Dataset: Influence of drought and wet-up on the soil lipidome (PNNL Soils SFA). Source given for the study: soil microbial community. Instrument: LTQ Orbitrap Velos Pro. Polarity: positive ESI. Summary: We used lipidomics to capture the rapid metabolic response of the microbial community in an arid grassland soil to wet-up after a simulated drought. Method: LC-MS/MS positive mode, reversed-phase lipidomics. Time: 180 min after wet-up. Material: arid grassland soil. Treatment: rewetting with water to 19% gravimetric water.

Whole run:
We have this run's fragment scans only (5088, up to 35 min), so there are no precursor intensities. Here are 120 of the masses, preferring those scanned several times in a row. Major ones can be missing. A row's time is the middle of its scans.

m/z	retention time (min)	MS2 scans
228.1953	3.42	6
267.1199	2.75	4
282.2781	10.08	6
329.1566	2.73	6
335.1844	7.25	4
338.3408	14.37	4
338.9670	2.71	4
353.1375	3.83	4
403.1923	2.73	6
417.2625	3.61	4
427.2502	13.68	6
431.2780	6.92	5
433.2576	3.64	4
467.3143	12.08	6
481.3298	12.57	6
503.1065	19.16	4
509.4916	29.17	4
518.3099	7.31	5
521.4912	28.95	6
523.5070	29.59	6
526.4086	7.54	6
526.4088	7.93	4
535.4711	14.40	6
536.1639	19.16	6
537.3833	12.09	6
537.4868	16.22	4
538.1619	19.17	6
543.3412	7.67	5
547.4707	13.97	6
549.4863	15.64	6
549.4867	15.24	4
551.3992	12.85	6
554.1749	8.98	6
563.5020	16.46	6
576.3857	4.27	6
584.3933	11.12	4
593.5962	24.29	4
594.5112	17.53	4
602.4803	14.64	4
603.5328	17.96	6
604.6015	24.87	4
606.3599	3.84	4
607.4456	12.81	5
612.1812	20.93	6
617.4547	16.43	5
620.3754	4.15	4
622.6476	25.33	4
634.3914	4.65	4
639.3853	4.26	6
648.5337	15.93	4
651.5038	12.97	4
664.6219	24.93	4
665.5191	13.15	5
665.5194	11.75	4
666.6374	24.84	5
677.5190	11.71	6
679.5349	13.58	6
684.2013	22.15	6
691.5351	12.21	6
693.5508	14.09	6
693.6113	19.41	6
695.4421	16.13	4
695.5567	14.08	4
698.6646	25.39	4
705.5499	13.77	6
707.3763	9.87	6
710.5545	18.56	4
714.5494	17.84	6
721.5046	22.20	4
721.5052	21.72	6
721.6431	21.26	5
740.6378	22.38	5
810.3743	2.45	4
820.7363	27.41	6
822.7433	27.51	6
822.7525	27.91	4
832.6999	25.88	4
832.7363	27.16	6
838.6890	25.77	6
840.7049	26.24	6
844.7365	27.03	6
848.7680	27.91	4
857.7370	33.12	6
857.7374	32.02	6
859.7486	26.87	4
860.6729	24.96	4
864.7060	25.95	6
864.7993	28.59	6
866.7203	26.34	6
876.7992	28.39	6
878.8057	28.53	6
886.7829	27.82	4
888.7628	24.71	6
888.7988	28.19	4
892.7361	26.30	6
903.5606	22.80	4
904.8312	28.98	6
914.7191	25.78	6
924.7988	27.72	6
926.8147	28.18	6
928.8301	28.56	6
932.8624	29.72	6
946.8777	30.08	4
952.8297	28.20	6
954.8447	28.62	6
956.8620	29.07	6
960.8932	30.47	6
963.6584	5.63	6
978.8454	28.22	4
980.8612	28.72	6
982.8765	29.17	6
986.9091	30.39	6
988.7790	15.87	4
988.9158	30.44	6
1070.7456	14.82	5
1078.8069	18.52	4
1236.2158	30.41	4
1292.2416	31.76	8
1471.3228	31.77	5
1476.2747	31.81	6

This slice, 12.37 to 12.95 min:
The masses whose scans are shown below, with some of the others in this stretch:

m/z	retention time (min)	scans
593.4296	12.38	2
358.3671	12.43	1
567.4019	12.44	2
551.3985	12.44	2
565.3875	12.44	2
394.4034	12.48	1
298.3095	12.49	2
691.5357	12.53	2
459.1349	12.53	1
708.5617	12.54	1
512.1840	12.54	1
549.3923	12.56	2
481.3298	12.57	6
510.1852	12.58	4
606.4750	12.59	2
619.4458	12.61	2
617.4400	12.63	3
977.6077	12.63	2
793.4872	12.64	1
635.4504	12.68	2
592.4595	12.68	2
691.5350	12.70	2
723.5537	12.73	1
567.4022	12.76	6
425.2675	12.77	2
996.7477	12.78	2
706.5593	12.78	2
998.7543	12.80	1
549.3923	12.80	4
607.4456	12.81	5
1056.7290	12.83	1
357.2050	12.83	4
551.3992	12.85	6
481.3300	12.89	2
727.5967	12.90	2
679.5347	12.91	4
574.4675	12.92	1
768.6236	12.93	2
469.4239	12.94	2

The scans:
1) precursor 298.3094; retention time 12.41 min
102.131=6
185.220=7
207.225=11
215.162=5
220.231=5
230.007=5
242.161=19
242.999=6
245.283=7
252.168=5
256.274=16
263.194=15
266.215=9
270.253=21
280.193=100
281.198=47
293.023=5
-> Ion formula probably C19H40NO+.

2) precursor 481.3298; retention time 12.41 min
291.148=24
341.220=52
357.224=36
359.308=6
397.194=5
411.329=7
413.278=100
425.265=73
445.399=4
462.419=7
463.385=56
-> Ion formula probably C31H45O4+. A better scan would help confirm this. Some main peaks are unassigned, so the spectrum may be mixed.

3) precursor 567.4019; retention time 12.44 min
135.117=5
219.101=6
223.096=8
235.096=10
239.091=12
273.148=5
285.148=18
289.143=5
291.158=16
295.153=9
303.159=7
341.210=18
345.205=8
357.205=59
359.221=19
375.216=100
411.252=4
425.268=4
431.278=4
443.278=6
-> C36H55O5+; most likely C36H54O5 as [M+H]+. No structure assigned. Likely class: Prenol lipids.
Structure candidates for C36H54O5 [M+H]+, most likely first: CCC(C)C(=O)C12C(=O)C3(CC=C(C)CCC=C(C)C)CC(CC(C(C)(C)O)C(CC=C(C)C)(C3=O)C1=O)C2(C)C, p=0.06; CCC(C)C(=O)C1C(=O)C2(CC=C(C)C)OC(=O)C(CC=C(C)CCC=C(C)C)(CC(CC=C(C)C)C1(C)C)C2=O, p=0.04; other, p=0.90
Peak formulas, by exact mass: 443.278: C27H39O5+; 431.278: C26H39O5+; 425.268: C27H37O4+; 411.252: C26H35O4+; 375.216: C22H31O5+; 359.221: C22H31O4+; 357.205: C22H29O4+; 345.205: C21H29O4+; 341.210: C22H29O3+; 303.159: C18H23O4+; 295.153: C16H23O5+; 291.158: C17H23O4+; 289.143: C17H21O4+; 285.148: C18H21O3+; 273.148: C17H21O3+; 239.091: C12H15O5+; 235.096: C13H15O4+; 223.096: C12H15O4+; 219.101: C13H15O3+; 135.117: C10H15+

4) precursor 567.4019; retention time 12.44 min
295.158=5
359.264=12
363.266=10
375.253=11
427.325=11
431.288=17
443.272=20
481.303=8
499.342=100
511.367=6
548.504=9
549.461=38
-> C36H55O5+; most likely C36H54O5 as [M+H]+. No structure assigned. Likely class: Prenol lipids. A better scan would help confirm this.
Peak formulas, by exact mass: 499.342: C31H47O5+; 375.253: C23H35O4+

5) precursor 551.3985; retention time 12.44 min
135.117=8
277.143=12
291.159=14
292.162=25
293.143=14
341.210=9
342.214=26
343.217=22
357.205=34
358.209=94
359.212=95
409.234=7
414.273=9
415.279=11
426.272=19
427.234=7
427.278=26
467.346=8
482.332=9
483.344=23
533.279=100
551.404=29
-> Ion formula probably C36H53O4+. What was isolated is the M+2 isotope of that ion.

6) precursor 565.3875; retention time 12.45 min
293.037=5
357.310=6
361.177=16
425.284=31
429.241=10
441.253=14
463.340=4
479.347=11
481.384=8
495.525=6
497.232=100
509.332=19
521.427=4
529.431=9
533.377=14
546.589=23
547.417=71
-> Ion formula probably C36H53O5+. A better scan would help confirm this. Some main peaks are unassigned, so the spectrum may be mixed.

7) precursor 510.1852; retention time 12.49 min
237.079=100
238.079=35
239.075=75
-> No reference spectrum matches. Formula candidates: C26H28N3O8+, score 0.31.

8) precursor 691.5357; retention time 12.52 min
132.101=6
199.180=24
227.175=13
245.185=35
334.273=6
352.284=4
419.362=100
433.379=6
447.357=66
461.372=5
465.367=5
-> Ion formula probably C39H71N4O6+.
Peak formulas, by exact mass: 465.367: C27H49N2O4+; 461.372: C28H49N2O3+; 447.357: C27H47N2O3+; 433.379: C27H49N2O2+; 419.362: C26H47N2O2+; 352.284: C21H38NO3+; 334.273: C21H36NO2+; 245.185: C12H25N2O3+; 227.175: C12H23N2O2+; 199.180: C11H23N2O+; 132.101: C6H14NO2+

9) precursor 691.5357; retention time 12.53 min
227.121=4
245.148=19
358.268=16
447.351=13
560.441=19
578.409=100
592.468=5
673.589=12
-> Likely inorganic or metal-containing ion. A better scan would help confirm this.

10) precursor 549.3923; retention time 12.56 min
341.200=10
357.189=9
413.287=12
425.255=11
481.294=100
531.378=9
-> Ion formula probably C36H53O4+. A better scan would help confirm this. Some main peaks are unassigned, so the spectrum may be mixed.

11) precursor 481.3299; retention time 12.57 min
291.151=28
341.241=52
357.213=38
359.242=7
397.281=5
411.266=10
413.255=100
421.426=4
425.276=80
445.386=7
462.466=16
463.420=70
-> Ion formula probably C31H45O4+. A better scan would help confirm this. Some main peaks are unassigned, so the spectrum may be mixed.

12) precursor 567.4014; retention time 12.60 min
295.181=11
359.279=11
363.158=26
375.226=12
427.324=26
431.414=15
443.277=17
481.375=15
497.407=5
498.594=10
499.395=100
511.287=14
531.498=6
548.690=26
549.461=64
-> Ion formula probably C36H55O5+. A better scan would help confirm this.

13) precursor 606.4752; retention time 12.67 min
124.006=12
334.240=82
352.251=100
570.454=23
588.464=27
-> Ion formula probably C33H68NO6S+.
Peak formulas, by exact mass: 588.464: C33H66NO5S+; 570.454: C33H64NO4S+; 352.251: C17H38NO4S+; 334.240: C17H36NO3S+; 124.006: C2H6NO3S+

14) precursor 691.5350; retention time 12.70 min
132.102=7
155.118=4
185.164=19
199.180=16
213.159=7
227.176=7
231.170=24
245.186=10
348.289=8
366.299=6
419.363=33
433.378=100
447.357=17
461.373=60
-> Likely inorganic or metal-containing ion. A better scan would help confirm this.

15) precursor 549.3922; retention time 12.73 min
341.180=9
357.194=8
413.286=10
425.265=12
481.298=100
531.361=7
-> Ion formula probably C36H53O4+. A better scan would help confirm this. Some main peaks are unassigned, so the spectrum may be mixed.

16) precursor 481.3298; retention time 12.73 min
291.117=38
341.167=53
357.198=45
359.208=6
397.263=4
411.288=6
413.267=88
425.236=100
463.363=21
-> Ion formula probably C31H45O4+. A better scan would help confirm this. Some main peaks are unassigned, so the spectrum may be mixed.

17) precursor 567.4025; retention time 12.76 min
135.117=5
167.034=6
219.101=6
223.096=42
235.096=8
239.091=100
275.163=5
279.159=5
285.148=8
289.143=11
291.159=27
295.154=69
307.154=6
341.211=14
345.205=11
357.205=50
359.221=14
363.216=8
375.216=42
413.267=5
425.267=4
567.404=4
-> Tentatively Furoadhyperforin B, CCC(C)C(=O)C12C(=O)C3=C(OC(C(C)(C)O)C3)C(CC=C(C)C)(CC(CC=C(C)C)C1(C)CCC=C(C)C)C2=O or a related isomer (C36H54O5, [M+H]+).
Peak formulas, by exact mass: 567.404: C36H55O5+ (precursor); 425.267: C27H37O4+; 413.267: C26H37O4+; 375.216: C22H31O5+; 363.216: C21H31O5+; 359.221: C22H31O4+; 357.205: C22H29O4+; 345.205: C21H29O4+; 341.211: C22H29O3+; 307.154: C17H23O5+; 295.154: C16H23O5+; 291.159: C17H23O4+; 289.143: C17H21O4+; 285.148: C18H21O3+; 279.159: C16H23O4+; 275.163: C17H23O3+; 239.091: C12H15O5+; 235.096: C13H15O4+; 223.096: C12H15O4+; 219.101: C13H15O3+; 167.034: C8H7O4+; 135.117: C10H15+

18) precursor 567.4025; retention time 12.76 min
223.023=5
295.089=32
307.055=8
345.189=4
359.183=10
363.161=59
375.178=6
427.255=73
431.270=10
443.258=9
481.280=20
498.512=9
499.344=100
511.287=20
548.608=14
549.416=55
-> Ion formula probably C36H55O5+. A better scan would help confirm this. Some main peaks are unassigned, so the spectrum may be mixed.

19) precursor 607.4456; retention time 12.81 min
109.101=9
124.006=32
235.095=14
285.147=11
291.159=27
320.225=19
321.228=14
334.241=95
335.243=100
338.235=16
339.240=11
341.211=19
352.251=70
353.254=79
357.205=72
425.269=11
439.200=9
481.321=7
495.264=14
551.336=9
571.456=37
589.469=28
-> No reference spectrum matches. No formula scored well. Small ions: 109.101 C8H13+.

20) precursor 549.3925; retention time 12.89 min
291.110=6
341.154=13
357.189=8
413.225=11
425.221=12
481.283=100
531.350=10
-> Ion formula probably C36H53O4+. A better scan would help confirm this. Some main peaks are unassigned, so the spectrum may be mixed.

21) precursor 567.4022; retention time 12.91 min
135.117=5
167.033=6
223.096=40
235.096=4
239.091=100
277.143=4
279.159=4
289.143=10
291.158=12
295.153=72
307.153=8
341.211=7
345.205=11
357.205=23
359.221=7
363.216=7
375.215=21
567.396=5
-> Tentatively Furoadhyperforin B, CCC(C)C(=O)C12C(=O)C3=C(OC(C(C)(C)O)C3)C(CC=C(C)C)(CC(CC=C(C)C)C1(C)CCC=C(C)C)C2=O or a related isomer (C36H54O5, [M+H]+).
Peak formulas, by exact mass: 567.396: C36H55O5+ (precursor); 375.215: C22H31O5+; 363.216: C21H31O5+; 359.221: C22H31O4+; 357.205: C22H29O4+; 345.205: C21H29O4+; 341.211: C22H29O3+; 307.153: C17H23O5+; 295.153: C16H23O5+; 291.158: C17H23O4+; 289.143: C17H21O4+; 279.159: C16H23O4+; 277.143: C16H21O4+; 239.091: C12H15O5+; 235.096: C13H15O4+; 223.096: C12H15O4+; 167.033: C8H7O4+; 135.117: C10H15+

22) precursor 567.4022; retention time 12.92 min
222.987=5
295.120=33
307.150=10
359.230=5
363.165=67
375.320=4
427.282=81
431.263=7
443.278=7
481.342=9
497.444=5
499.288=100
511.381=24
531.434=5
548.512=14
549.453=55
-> Composition C36H55O5+; not identified further. A better scan would help confirm this. Some main peaks are unassigned, so the spectrum may be mixed.

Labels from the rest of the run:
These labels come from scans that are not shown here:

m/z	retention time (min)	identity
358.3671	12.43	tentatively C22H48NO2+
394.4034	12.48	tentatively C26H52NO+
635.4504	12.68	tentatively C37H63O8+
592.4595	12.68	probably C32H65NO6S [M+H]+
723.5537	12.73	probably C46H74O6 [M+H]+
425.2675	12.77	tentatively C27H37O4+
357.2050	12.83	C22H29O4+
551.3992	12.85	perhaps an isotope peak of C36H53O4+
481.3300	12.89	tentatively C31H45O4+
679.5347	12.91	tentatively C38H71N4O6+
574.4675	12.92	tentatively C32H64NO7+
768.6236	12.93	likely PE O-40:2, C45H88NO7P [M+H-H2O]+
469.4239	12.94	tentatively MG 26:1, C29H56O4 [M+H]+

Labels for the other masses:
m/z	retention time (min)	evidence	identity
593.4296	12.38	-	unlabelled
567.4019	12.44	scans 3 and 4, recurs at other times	probably C36H54O5 [M+H]+ (perhaps background, or a peak's tail)
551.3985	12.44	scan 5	perhaps an isotope peak of C36H53O4+
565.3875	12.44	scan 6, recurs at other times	tentatively C36H53O5+ (the spectrum may be mixed) (perhaps background, or a peak's tail)
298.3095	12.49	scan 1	tentatively C19H40NO+
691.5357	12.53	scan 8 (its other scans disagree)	tentatively C39H71N4O6+
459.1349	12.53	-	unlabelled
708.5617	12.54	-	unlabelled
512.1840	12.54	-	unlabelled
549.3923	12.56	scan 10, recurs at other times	tentatively C36H53O4+ (the spectrum may be mixed) (perhaps background, or a peak's tail)
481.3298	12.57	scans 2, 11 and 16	tentatively C31H45O4+ (the spectrum may be mixed)
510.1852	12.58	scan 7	unlabelled
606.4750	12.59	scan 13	tentatively C33H68NO6S+
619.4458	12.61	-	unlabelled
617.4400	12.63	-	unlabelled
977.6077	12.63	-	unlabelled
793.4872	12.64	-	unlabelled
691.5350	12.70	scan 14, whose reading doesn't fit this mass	unlabelled
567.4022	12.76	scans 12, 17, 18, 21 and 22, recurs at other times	tentatively Furoadhyperforin B or an isomer, C36H54O5 [M+H]+ (perhaps background, or a peak's tail)
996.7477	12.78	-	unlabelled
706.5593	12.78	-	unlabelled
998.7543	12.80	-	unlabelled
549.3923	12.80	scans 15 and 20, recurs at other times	tentatively C36H53O4+ (the spectrum may be mixed) (perhaps background, or a peak's tail)
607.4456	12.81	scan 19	unlabelled
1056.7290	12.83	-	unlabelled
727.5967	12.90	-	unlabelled